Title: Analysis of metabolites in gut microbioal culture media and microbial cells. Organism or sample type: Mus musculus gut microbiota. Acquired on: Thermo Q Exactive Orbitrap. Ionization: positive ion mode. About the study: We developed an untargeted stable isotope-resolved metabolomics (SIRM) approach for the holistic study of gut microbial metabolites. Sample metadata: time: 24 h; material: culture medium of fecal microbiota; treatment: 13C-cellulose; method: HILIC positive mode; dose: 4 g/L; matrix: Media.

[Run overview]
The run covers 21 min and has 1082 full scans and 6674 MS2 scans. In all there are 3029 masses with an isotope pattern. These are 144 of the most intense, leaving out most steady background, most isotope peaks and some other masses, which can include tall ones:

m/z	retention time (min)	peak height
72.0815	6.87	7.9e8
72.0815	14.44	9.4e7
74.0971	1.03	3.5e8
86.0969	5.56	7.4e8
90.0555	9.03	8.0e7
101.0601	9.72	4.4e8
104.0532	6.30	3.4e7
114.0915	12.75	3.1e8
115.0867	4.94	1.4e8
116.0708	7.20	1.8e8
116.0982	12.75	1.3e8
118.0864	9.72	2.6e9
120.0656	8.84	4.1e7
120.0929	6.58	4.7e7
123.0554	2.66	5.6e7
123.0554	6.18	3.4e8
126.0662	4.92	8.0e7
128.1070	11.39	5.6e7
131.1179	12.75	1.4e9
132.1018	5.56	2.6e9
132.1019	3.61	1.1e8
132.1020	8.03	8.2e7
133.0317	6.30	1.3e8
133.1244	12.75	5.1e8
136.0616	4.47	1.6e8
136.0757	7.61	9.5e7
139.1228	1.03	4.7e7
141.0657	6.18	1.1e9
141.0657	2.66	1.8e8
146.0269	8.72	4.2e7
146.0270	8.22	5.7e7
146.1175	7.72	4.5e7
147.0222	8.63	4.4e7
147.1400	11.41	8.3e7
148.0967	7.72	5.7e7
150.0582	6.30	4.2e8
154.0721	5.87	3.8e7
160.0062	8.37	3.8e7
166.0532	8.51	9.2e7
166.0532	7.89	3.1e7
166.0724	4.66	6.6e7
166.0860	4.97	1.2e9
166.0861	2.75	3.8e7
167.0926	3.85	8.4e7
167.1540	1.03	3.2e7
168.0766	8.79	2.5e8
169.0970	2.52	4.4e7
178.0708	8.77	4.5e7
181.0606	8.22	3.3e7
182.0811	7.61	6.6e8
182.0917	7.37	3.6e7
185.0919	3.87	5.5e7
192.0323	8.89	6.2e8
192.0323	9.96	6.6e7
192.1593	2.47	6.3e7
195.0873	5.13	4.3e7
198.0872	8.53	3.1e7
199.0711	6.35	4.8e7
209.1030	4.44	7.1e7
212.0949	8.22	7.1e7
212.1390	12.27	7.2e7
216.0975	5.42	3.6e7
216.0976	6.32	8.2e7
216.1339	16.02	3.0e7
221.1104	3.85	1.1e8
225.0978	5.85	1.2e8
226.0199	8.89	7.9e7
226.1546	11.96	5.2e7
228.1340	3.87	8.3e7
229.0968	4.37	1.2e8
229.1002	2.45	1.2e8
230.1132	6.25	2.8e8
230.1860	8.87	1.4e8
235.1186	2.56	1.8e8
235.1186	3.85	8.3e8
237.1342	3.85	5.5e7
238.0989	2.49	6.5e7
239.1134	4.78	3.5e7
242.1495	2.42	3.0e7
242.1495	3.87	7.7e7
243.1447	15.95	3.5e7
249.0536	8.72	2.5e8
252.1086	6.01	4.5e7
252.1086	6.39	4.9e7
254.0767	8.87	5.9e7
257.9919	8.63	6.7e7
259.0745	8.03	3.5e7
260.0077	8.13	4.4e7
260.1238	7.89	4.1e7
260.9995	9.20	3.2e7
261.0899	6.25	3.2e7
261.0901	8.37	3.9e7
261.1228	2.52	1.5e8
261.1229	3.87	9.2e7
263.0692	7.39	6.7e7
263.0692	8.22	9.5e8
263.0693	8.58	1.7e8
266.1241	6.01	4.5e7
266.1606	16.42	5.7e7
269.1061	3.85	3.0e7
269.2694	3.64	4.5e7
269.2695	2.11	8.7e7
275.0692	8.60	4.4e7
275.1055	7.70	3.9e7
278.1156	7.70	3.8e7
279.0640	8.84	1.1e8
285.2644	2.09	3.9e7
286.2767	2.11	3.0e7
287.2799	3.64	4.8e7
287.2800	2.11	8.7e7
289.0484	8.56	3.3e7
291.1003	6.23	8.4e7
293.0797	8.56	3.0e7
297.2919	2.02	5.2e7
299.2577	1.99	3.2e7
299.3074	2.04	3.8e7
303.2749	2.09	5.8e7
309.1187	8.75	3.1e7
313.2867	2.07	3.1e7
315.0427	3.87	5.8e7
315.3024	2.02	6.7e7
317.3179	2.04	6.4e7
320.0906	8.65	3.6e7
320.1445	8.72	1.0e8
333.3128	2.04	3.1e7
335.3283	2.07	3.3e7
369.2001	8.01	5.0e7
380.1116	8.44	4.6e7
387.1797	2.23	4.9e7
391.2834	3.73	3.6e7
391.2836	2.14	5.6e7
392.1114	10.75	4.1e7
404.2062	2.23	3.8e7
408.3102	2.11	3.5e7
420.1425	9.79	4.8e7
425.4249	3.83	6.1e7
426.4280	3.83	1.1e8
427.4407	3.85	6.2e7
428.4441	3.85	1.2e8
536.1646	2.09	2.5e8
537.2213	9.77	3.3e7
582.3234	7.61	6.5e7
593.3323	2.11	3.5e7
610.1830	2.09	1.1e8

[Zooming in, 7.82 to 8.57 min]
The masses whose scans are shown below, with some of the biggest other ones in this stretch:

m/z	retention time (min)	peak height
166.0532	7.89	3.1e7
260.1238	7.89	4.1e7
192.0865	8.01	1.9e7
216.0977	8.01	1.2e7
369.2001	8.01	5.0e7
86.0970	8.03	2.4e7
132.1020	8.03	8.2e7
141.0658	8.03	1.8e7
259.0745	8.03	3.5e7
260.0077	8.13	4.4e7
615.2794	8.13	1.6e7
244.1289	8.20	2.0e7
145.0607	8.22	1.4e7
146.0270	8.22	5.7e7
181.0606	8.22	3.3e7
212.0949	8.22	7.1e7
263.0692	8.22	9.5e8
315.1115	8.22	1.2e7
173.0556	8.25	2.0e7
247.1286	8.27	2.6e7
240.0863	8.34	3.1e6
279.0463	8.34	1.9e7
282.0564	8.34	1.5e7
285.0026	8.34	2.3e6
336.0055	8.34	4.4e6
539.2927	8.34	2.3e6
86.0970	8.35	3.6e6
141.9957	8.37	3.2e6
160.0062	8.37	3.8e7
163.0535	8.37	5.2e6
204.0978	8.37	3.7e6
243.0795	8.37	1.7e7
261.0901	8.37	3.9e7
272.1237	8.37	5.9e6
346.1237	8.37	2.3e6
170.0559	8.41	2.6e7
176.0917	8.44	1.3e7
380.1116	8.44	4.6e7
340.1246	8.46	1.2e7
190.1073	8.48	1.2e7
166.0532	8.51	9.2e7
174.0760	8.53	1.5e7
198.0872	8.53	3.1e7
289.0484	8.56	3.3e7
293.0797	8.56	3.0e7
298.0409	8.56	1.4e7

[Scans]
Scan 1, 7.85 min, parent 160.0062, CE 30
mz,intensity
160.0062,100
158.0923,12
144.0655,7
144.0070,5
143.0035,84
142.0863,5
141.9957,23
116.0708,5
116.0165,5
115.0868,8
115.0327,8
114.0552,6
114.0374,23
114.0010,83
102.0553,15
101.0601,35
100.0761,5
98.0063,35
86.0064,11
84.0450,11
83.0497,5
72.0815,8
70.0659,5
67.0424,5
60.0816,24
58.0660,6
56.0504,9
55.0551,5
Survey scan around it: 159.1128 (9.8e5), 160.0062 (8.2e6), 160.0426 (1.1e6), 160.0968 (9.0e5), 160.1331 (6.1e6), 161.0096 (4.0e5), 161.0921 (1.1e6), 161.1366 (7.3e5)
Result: Likely formula C5H5NO3S ([M+H]+, ion C5H6NO3S+). (p = 0.80).
Annotated peaks:
56.0504: C3H6N+ (C2O3S lost)
84.0450: C4H6NO+ (CO2S lost)
86.0064: C3H4NS+ (C2H2O3 lost)
98.0063: C4H4NS+ (CH2O3 lost)
114.0010: C4H4NOS+ (CH2O2 lost)
116.0165: C4H6NOS+ (CO2 lost)
141.9957: C5H4NO2S+ (H2O lost)
143.0035: C5H5NO2S+•
160.0062: precursor
Candidates for C5H5NO3S [M+H]+, with the chance of each:
O=C(O)C1=NC=CS(O)=C1 (in silico), p=18%
none of these, p=82%

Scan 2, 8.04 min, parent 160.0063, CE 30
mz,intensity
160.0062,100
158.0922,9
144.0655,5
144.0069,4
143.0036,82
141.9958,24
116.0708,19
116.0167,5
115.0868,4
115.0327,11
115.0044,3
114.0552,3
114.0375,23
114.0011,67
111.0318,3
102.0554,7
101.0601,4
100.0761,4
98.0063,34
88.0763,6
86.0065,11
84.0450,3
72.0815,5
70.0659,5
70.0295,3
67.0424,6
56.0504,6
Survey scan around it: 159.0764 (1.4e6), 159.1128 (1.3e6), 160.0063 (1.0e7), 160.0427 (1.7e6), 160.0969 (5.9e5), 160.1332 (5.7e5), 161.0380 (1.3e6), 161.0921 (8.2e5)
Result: Likely formula C5H5NO3S ([M+H]+, ion C5H6NO3S+). (p = 0.82).
Annotated peaks:
56.0504: C3H6N+ (C2O3S lost)
84.0450: C4H6NO+ (CO2S lost)
86.0065: C3H4NS+ (C2H2O3 lost)
98.0063: C4H4NS+ (CH2O3 lost)
114.0011: C4H4NOS+ (CH2O2 lost)
116.0167: C4H6NOS+ (CO2 lost)
141.9958: C5H4NO2S+ (H2O lost)
143.0036: C5H5NO2S+•
160.0062: precursor
Candidates for C5H5NO3S [M+H]+, with the chance of each:
O=C(O)C1=NC=CS(O)=C1 (in silico), p=18%
none of these, p=82%

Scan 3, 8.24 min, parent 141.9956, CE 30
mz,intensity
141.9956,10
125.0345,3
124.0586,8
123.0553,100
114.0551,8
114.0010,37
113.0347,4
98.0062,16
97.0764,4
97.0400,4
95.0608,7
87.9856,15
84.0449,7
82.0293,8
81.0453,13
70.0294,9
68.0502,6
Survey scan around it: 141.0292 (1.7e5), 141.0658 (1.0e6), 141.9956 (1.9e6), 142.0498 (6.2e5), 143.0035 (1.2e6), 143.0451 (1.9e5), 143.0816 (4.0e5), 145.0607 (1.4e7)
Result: This mass peaks at the same time as that of scan 2, whose fragments include this mass, so it may be a piece formed before the scan. Without that clue: Tentative composition C5H4NO2S+. Some main peaks are unassigned, so the spectrum may be mixed.

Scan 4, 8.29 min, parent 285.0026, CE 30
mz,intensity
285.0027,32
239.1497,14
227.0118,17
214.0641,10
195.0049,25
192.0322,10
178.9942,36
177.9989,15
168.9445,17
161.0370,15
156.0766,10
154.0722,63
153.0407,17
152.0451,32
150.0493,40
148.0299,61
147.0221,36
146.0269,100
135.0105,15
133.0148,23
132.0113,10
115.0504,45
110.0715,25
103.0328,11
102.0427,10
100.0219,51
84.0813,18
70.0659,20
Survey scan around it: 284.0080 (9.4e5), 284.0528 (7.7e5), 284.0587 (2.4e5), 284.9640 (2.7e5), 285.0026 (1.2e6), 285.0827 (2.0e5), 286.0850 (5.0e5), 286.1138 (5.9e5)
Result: Small ions: 152.0451 C6H6N3O2+, 115.0504 C4H7N2O2+, 84.0813 C5H10N+, 70.0659 C4H8N+.

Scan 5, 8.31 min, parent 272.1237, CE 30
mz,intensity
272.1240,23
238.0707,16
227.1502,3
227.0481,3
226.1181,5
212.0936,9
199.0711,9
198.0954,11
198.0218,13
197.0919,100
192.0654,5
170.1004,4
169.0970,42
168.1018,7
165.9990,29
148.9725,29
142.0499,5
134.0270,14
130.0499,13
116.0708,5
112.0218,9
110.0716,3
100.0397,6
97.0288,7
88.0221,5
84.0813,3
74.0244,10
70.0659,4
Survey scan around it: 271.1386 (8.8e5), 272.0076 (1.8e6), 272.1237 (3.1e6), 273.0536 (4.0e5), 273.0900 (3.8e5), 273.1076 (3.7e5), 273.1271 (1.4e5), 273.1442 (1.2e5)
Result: Mass differences fit C2H5NO2 to 197.0919. Formula candidates: C11H18N3O5+ 0.72. Top candidate: [M+H]+ of C11H17N3O5. Assuming C11H18N3O5+: assigned ions: 226.1181 C10H16N3O3+, 199.0711 C8H11N2O4+, 197.0919 C9H13N2O3+, 192.0654 C10H10NO3+, 169.0970 C8H13N2O2+, 168.1018 C9H14NO2+, 142.0499 C6H8NO3+, 130.0499 C5H8NO3+, 116.0708 C5H10NO2+, 100.0397 C4H6NO2+, 97.0288 C5H5O2+, 74.0244 C2H4NO2+.

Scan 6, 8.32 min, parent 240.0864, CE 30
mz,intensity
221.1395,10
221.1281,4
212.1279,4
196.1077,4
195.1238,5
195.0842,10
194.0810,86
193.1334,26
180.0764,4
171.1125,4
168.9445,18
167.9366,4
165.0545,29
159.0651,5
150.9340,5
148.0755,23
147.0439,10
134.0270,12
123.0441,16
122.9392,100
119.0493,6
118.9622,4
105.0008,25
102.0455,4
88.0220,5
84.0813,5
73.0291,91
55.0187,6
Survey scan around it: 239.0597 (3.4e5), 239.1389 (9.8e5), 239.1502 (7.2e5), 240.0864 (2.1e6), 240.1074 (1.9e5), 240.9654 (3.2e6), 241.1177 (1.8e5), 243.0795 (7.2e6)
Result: Ion formula C11H14NO5+; adduct and structure open. (p = 1.00).
Annotated peaks:
55.0187: C3H3O+ (C8H11NO4 lost)
73.0291: C3H5O2+ (C8H9NO3 lost)
84.0813: C5H10N+ (C6H4O5 lost)
119.0493: C8H7O+ (C3H7NO4 lost)
123.0441: C7H7O2+ (C4H7NO3 lost)
147.0439: C9H7O2+ (C2H7NO3 lost)
148.0755: C9H10NO+ (C2H4O4 lost)
159.0651: C7H11O4+ (C4H3NO lost)
165.0545: C9H9O3+ (C2H5NO2 lost)
194.0810: C10H12NO3+ (CH2O2 lost)

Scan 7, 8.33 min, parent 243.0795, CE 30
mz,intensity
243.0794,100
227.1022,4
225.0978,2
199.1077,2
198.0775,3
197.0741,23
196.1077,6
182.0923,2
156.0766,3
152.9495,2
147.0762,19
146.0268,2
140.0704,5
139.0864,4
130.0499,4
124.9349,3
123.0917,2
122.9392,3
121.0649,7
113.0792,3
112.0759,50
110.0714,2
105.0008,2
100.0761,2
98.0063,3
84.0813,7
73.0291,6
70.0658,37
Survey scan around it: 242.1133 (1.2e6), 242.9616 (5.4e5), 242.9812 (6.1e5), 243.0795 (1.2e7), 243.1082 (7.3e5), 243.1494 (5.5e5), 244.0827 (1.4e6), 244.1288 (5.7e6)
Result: Tentative composition C10H15N2O3S+. (p = 0.89).
Annotated peaks:
70.0658: C4H8N+ (C6H7NO3S lost)
73.0291: C3H5O2+ (C7H10N2OS lost)
84.0813: C5H10N+ (C5H5NO3S lost)
98.0063: C4H4NS+ (C6H11NO3 lost)
100.0761: C5H10NO+ (C5H5NO2S lost)
112.0759: C6H10NO+ (C4H5NO2S lost)
121.0649: C8H9O+ (C2H6N2O2S lost)
130.0499: C5H8NO3+ (C5H7NS lost)
139.0864: C7H11N2O+ (C3H4O2S lost)
140.0704: C7H10NO2+ (C3H5NOS lost)
147.0762: C5H11N2O3+ (C5H4S lost)
197.0741: C9H13N2OS+ (CH2O2 lost)
199.1077: C9H15N2O3+ (CS lost)
243.0794: precursor

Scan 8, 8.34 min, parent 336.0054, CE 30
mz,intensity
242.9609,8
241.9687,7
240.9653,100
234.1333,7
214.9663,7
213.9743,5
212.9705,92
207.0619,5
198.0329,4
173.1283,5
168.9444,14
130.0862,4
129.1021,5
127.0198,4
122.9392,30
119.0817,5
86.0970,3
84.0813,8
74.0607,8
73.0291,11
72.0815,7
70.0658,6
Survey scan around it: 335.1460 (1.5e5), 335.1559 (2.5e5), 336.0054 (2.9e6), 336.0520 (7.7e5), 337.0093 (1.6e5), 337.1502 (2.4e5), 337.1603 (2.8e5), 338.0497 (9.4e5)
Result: Small ions: 119.0817 C4H11N2O2+, 84.0813 C5H10N+, 74.0607 C3H8NO+, 73.0291 C3H5O2+, 72.0815 C4H10N+, 70.0658 C4H8N+.

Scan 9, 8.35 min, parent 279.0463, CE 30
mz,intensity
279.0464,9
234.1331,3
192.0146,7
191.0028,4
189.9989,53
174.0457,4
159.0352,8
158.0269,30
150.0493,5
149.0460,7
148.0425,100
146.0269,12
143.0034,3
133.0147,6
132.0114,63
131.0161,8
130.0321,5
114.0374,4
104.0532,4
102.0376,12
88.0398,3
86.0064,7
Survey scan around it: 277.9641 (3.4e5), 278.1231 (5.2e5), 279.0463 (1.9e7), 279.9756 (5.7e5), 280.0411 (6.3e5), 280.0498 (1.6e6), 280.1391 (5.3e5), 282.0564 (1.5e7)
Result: Likely formula C9H14N2O4S2 ([M+H]+, ion C9H15N2O4S2+). (p = 0.74). Class: Carboxylic acids and derivatives.
Annotated peaks:
86.0064: C3H4NS+ (C6H11NO4S lost)
102.0376: C4H8NS+ (C5H7NO4S lost)
104.0532: C4H10NS+ (C5H5NO4S lost)
114.0374: C5H8NS+ (C4H7NO4S lost)
130.0321: C5H8NOS+ (C4H7NO3S lost)
131.0161: C5H7O2S+ (C4H8N2O2S lost)
132.0114: C4H6NO2S+ (C5H9NO2S lost)
146.0269: C5H8NO2S+ (C4H7NO2S lost)
148.0425: C5H10NO2S+ (C4H5NO2S lost)
158.0269: C6H8NO2S+ (C3H7NO2S lost)
189.9989: C6H8NO2S2+ (C3H7NO2 lost)
192.0146: C6H10NO2S2+ (C3H5NO2 lost)
279.0464: precursor
Candidates for C9H14N2O4S2 [M+H]+, with the chance of each:
O=C(O)C1CSC(CC2NC(C(=O)O)CS2)N1 (in silico), p=15%
none of these, p=85%

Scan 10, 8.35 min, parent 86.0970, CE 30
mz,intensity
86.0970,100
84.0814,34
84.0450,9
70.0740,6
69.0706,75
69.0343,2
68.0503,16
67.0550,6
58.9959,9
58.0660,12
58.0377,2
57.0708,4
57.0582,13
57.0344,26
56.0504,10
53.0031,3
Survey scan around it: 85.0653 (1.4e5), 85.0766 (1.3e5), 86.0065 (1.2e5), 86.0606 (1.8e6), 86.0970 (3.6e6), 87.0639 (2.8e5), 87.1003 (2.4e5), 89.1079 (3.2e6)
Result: Likely formula C5H11N ([M+H]+, ion C5H12N+). (p = 0.75).
Annotated peaks:
56.0504: C3H6N+ (C2H6 lost)
57.0708: C4H9+ (CH3N lost)
58.0660: C3H8N+ (C2H4 lost)
69.0706: C5H9+ (NH3 lost)
86.0970: precursor
Candidates for C5H11N [M+H]+, with the chance of each:
Piperidine, C1CCNCC1, p=19%
Cyclopentylamine, NC1CCCC1, p=6%
none of these, p=75%

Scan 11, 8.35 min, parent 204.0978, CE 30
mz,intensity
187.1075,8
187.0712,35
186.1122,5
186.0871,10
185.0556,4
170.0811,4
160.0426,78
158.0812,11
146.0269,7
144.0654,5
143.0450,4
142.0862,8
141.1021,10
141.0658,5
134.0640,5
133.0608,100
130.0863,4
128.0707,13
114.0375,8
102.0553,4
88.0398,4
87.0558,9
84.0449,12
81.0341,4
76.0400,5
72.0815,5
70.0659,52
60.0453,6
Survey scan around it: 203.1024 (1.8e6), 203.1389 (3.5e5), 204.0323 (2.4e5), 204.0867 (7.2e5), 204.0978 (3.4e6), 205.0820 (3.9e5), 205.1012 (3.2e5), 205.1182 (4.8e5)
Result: Likely formula C7H13N3O4 ([M+H]+, ion C7H14N3O4+). (p = 0.94).
Annotated peaks:
60.0453: C2H6NO+ (C5H8N2O3 lost)
70.0659: C4H8N+ (C3H6N2O4 lost)
72.0815: C4H10N+ (C3H4N2O4 lost)
76.0400: C2H6NO2+ (C5H8N2O2 lost)
84.0449: C4H6NO+ (C3H8N2O3 lost)
87.0558: C3H7N2O+ (C4H7NO3 lost)
102.0553: C4H8NO2+ (C3H6N2O2 lost)
128.0707: C6H10NO2+ (CH4N2O2 lost)
130.0863: C6H12NO2+ (CH2N2O2 lost)
133.0608: C4H9N2O3+ (C3H5NO lost)
141.0658: C6H9N2O2+ (CH5NO2 lost)
144.0654: C6H10NO3+ (CH4N2O lost)
186.0871: C7H12N3O3+ (H2O lost)
187.0712: C7H11N2O4+ (NH3 lost)
Candidates for C7H13N3O4 [M+H]+, with the chance of each:
ala-asn, CC(N)C(=O)NC(CC(N)=O)C(=O)O, p=10%
none of these, p=90%

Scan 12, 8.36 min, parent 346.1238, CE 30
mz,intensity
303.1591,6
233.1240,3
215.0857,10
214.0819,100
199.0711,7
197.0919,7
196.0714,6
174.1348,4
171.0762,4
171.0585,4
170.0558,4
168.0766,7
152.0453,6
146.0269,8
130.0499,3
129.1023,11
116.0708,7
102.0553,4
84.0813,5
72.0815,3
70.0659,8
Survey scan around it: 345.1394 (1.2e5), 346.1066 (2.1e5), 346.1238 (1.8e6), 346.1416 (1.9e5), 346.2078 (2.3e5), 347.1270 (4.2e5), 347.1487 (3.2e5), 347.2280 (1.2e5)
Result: Mass differences fit C5H8O4 to 214.0819. Small ions: 168.0766 C7H10N3O2+, 152.0453 C6H6N3O2+, 116.0708 C5H10NO2+, 70.0659 C4H8N+.

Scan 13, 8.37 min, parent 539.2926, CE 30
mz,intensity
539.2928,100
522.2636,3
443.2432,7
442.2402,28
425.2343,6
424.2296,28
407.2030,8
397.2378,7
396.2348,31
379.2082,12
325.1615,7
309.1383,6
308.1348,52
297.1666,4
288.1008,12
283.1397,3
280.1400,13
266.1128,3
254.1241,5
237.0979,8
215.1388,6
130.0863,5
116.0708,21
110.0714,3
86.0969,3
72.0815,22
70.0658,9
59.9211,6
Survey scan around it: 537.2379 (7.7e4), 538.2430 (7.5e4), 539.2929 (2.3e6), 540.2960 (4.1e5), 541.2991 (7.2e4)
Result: Ion C23H39N8O7+; neutral C23H38N8O7, RDBE 9; structure open.
Annotated peaks:
70.0658: C4H8N+
72.0815: C4H10N+
86.0969: C5H12N+
110.0714: C5H8N3+
116.0708: C5H10NO2+
130.0863: C6H12NO2+
215.1388: C10H19N2O3+
283.1397: C12H19N4O4+
308.1348: C13H18N5O4+
325.1615: C13H21N6O4+
379.2082: C17H27N6O4+ (C6H12N2O3 lost)
396.2348: C17H30N7O4+ (C6H9NO3 lost)
424.2296: C18H30N7O5+ (C5H9NO2 lost)
442.2402: C18H32N7O6+ (C5H7NO lost)
539.2928: precursor

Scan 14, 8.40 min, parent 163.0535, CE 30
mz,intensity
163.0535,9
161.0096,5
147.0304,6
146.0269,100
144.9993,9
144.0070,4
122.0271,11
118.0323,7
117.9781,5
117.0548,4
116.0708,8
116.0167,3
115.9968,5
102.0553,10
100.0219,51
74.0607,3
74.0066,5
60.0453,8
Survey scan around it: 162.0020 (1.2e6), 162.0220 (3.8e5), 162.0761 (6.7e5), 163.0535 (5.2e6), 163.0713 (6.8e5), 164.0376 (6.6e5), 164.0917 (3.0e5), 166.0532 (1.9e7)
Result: Ion formula C5H11N2O2S+; adduct and structure open. (p = 0.99).
Annotated peaks:
60.0453: C2H6NO+ (C3H5NOS lost)
74.0066: C2H4NS+ (C3H7NO2 lost)
100.0219: C4H6NS+ (CH5NO2 lost)
102.0553: C4H8NO2+ (CH3NS lost)
116.0708: C5H10NO2+ (HNS lost)
118.0323: C4H8NOS+ (CH3NO lost)
122.0271: C3H8NO2S+ (C2H3N lost)
146.0269: C5H8NO2S+ (NH3 lost)
163.0535: precursor
Candidates for C5H10N2O2S [M+H]+, with the chance of each:
2-amino-3-(2-iminoethylsulfanyl)propanoic acid, N=CCSCC(N)C(=O)O, p=15%
NCC1NC(C(=O)O)CS1 (in silico), p=5%
none of these, p=80%

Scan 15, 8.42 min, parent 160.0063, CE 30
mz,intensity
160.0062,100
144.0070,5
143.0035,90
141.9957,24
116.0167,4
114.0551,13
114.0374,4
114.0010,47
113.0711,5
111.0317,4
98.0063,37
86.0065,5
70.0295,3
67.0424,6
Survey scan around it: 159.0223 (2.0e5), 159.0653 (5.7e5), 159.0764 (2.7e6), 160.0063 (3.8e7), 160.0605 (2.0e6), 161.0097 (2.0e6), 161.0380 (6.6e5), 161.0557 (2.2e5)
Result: Ion formula C5H6NO3S+; adduct and structure open. (p = 0.99).
Annotated peaks:
86.0065: C3H4NS+ (C2H2O3 lost)
98.0063: C4H4NS+ (CH2O3 lost)
114.0010: C4H4NOS+ (CH2O2 lost)
116.0167: C4H6NOS+ (CO2 lost)
141.9957: C5H4NO2S+ (H2O lost)
143.0035: C5H5NO2S+•
160.0062: precursor

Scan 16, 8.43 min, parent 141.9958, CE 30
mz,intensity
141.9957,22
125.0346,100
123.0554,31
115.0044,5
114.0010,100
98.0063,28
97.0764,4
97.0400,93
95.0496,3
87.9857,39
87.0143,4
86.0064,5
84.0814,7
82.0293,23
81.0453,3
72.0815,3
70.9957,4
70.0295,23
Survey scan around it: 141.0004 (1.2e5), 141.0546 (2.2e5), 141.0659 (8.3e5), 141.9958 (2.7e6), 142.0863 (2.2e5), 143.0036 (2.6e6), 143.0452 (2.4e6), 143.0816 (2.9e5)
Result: This mass peaks at the same time as that of scan 2, whose fragments include this mass, so it may be a piece broken off in the ion source. From this scan alone: Tentative composition C5H4NO2S+.

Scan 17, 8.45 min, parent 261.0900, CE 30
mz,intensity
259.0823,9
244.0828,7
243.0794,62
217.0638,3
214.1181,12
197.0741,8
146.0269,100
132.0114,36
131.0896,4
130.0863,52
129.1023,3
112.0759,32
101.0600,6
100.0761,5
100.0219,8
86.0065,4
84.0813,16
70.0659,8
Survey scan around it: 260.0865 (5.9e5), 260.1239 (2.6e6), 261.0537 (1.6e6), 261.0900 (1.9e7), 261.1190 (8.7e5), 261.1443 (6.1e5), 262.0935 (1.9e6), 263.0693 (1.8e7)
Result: Likely formula C10H16N2O4S ([M+H]+, ion C10H17N2O4S+). (p = 0.88).
Annotated peaks:
70.0659: C4H8N+ (C6H9NO4S lost)
84.0813: C5H10N+ (C5H7NO4S lost)
100.0219: C4H6NS+ (C6H11NO4 lost)
100.0761: C5H10NO+ (C5H7NO3S lost)
101.0600: C5H9O2+ (C5H8N2O2S lost)
112.0759: C6H10NO+ (C4H7NO3S lost)
130.0863: C6H12NO2+ (C4H5NO2S lost)
132.0114: C4H6NO2S+ (C6H11NO2 lost)
146.0269: C5H8NO2S+ (C5H9NO2 lost)
197.0741: C9H13N2OS+ (CH2O2 + H2O lost)
243.0794: C10H15N2O3S+ (H2O lost)

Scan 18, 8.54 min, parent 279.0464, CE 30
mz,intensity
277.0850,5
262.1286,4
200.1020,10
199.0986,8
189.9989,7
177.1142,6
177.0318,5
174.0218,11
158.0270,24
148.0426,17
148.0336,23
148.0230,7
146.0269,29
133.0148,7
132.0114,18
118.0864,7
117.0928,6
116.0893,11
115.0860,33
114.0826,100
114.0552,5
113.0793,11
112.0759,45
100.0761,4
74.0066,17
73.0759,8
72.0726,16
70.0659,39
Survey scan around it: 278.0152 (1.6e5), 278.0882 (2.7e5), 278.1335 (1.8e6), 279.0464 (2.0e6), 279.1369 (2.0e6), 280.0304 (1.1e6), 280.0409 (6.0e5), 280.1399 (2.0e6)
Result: Tentative composition C9H15N2O4S2+. A better scan would help confirm this. (p = 0.72) The spectrum may be mixed.
Annotated peaks:
70.0659: C4H8N+
74.0066: C2H4NS+
100.0761: C5H10NO+ (C4H5NO3S2 lost)
112.0759: C6H10NO+ (C3H5NO3S2 lost)
114.0552: C5H8NO2+ (C4H7NO2S2 lost)
118.0864: C5H12NO2+ (C4H3NO2S2 lost)
132.0114: C4H6NO2S+ (C5H9NO2S lost)
146.0269: C5H8NO2S+ (C4H7NO2S lost)
148.0336: C9H8S+•
148.0426: C5H10NO2S+ (C4H5NO2S lost)
158.0270: C6H8NO2S+ (C3H7NO2S lost)
174.0218: C6H8NO3S+ (C3H7NOS lost)
189.9989: C6H8NO2S2+ (C3H7NO2 lost)

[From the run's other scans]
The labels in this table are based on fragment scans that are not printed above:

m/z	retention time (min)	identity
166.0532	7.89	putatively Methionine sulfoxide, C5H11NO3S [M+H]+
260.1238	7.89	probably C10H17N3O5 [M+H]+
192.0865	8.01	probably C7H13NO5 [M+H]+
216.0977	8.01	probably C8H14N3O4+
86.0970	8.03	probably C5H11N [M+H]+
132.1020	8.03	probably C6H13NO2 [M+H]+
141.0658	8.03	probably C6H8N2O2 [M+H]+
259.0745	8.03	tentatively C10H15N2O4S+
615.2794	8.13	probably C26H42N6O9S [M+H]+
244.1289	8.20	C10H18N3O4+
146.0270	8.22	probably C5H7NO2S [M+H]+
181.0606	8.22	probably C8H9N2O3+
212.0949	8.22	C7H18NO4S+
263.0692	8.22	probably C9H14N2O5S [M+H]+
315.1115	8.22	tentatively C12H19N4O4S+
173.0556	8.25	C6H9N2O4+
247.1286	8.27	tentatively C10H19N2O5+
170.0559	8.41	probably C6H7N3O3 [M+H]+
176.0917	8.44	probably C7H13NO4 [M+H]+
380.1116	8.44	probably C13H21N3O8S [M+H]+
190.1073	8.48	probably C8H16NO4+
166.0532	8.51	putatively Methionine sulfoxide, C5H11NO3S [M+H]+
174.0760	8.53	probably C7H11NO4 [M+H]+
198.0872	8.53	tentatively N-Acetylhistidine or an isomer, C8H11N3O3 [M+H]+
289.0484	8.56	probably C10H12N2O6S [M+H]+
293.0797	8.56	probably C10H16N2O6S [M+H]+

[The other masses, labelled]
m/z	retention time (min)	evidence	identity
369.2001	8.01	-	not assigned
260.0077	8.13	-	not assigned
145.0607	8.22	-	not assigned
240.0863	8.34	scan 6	C11H14NO5+
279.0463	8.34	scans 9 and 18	probably C9H14N2O4S2 [M+H]+
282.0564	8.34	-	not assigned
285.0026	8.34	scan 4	not assigned
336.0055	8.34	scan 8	not assigned
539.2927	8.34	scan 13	C23H39N8O7+
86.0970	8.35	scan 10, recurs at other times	probably C5H11N [M+H]+ (perhaps background, or a peak's tail)
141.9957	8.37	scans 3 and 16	tentatively C5H4NO2S+ (the spectrum may be mixed)
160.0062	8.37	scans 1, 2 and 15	probably C5H5NO3S [M+H]+
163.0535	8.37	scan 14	C5H11N2O2S+
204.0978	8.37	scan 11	probably C7H13N3O4 [M+H]+
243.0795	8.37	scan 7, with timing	probably [M+H-H2O]+ of the molecule that gives 261.0901 (C10H16N2O4S)
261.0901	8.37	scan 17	probably C10H16N2O4S [M+H]+
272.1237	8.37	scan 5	not assigned
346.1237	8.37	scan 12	not assigned
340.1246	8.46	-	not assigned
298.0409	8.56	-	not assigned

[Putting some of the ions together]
- At 8.37 min, 2 masses probably come from one molecule, C10H16N2O4S: 261.0901 [M+H]+ and 243.0795 [M+H-H2O]+.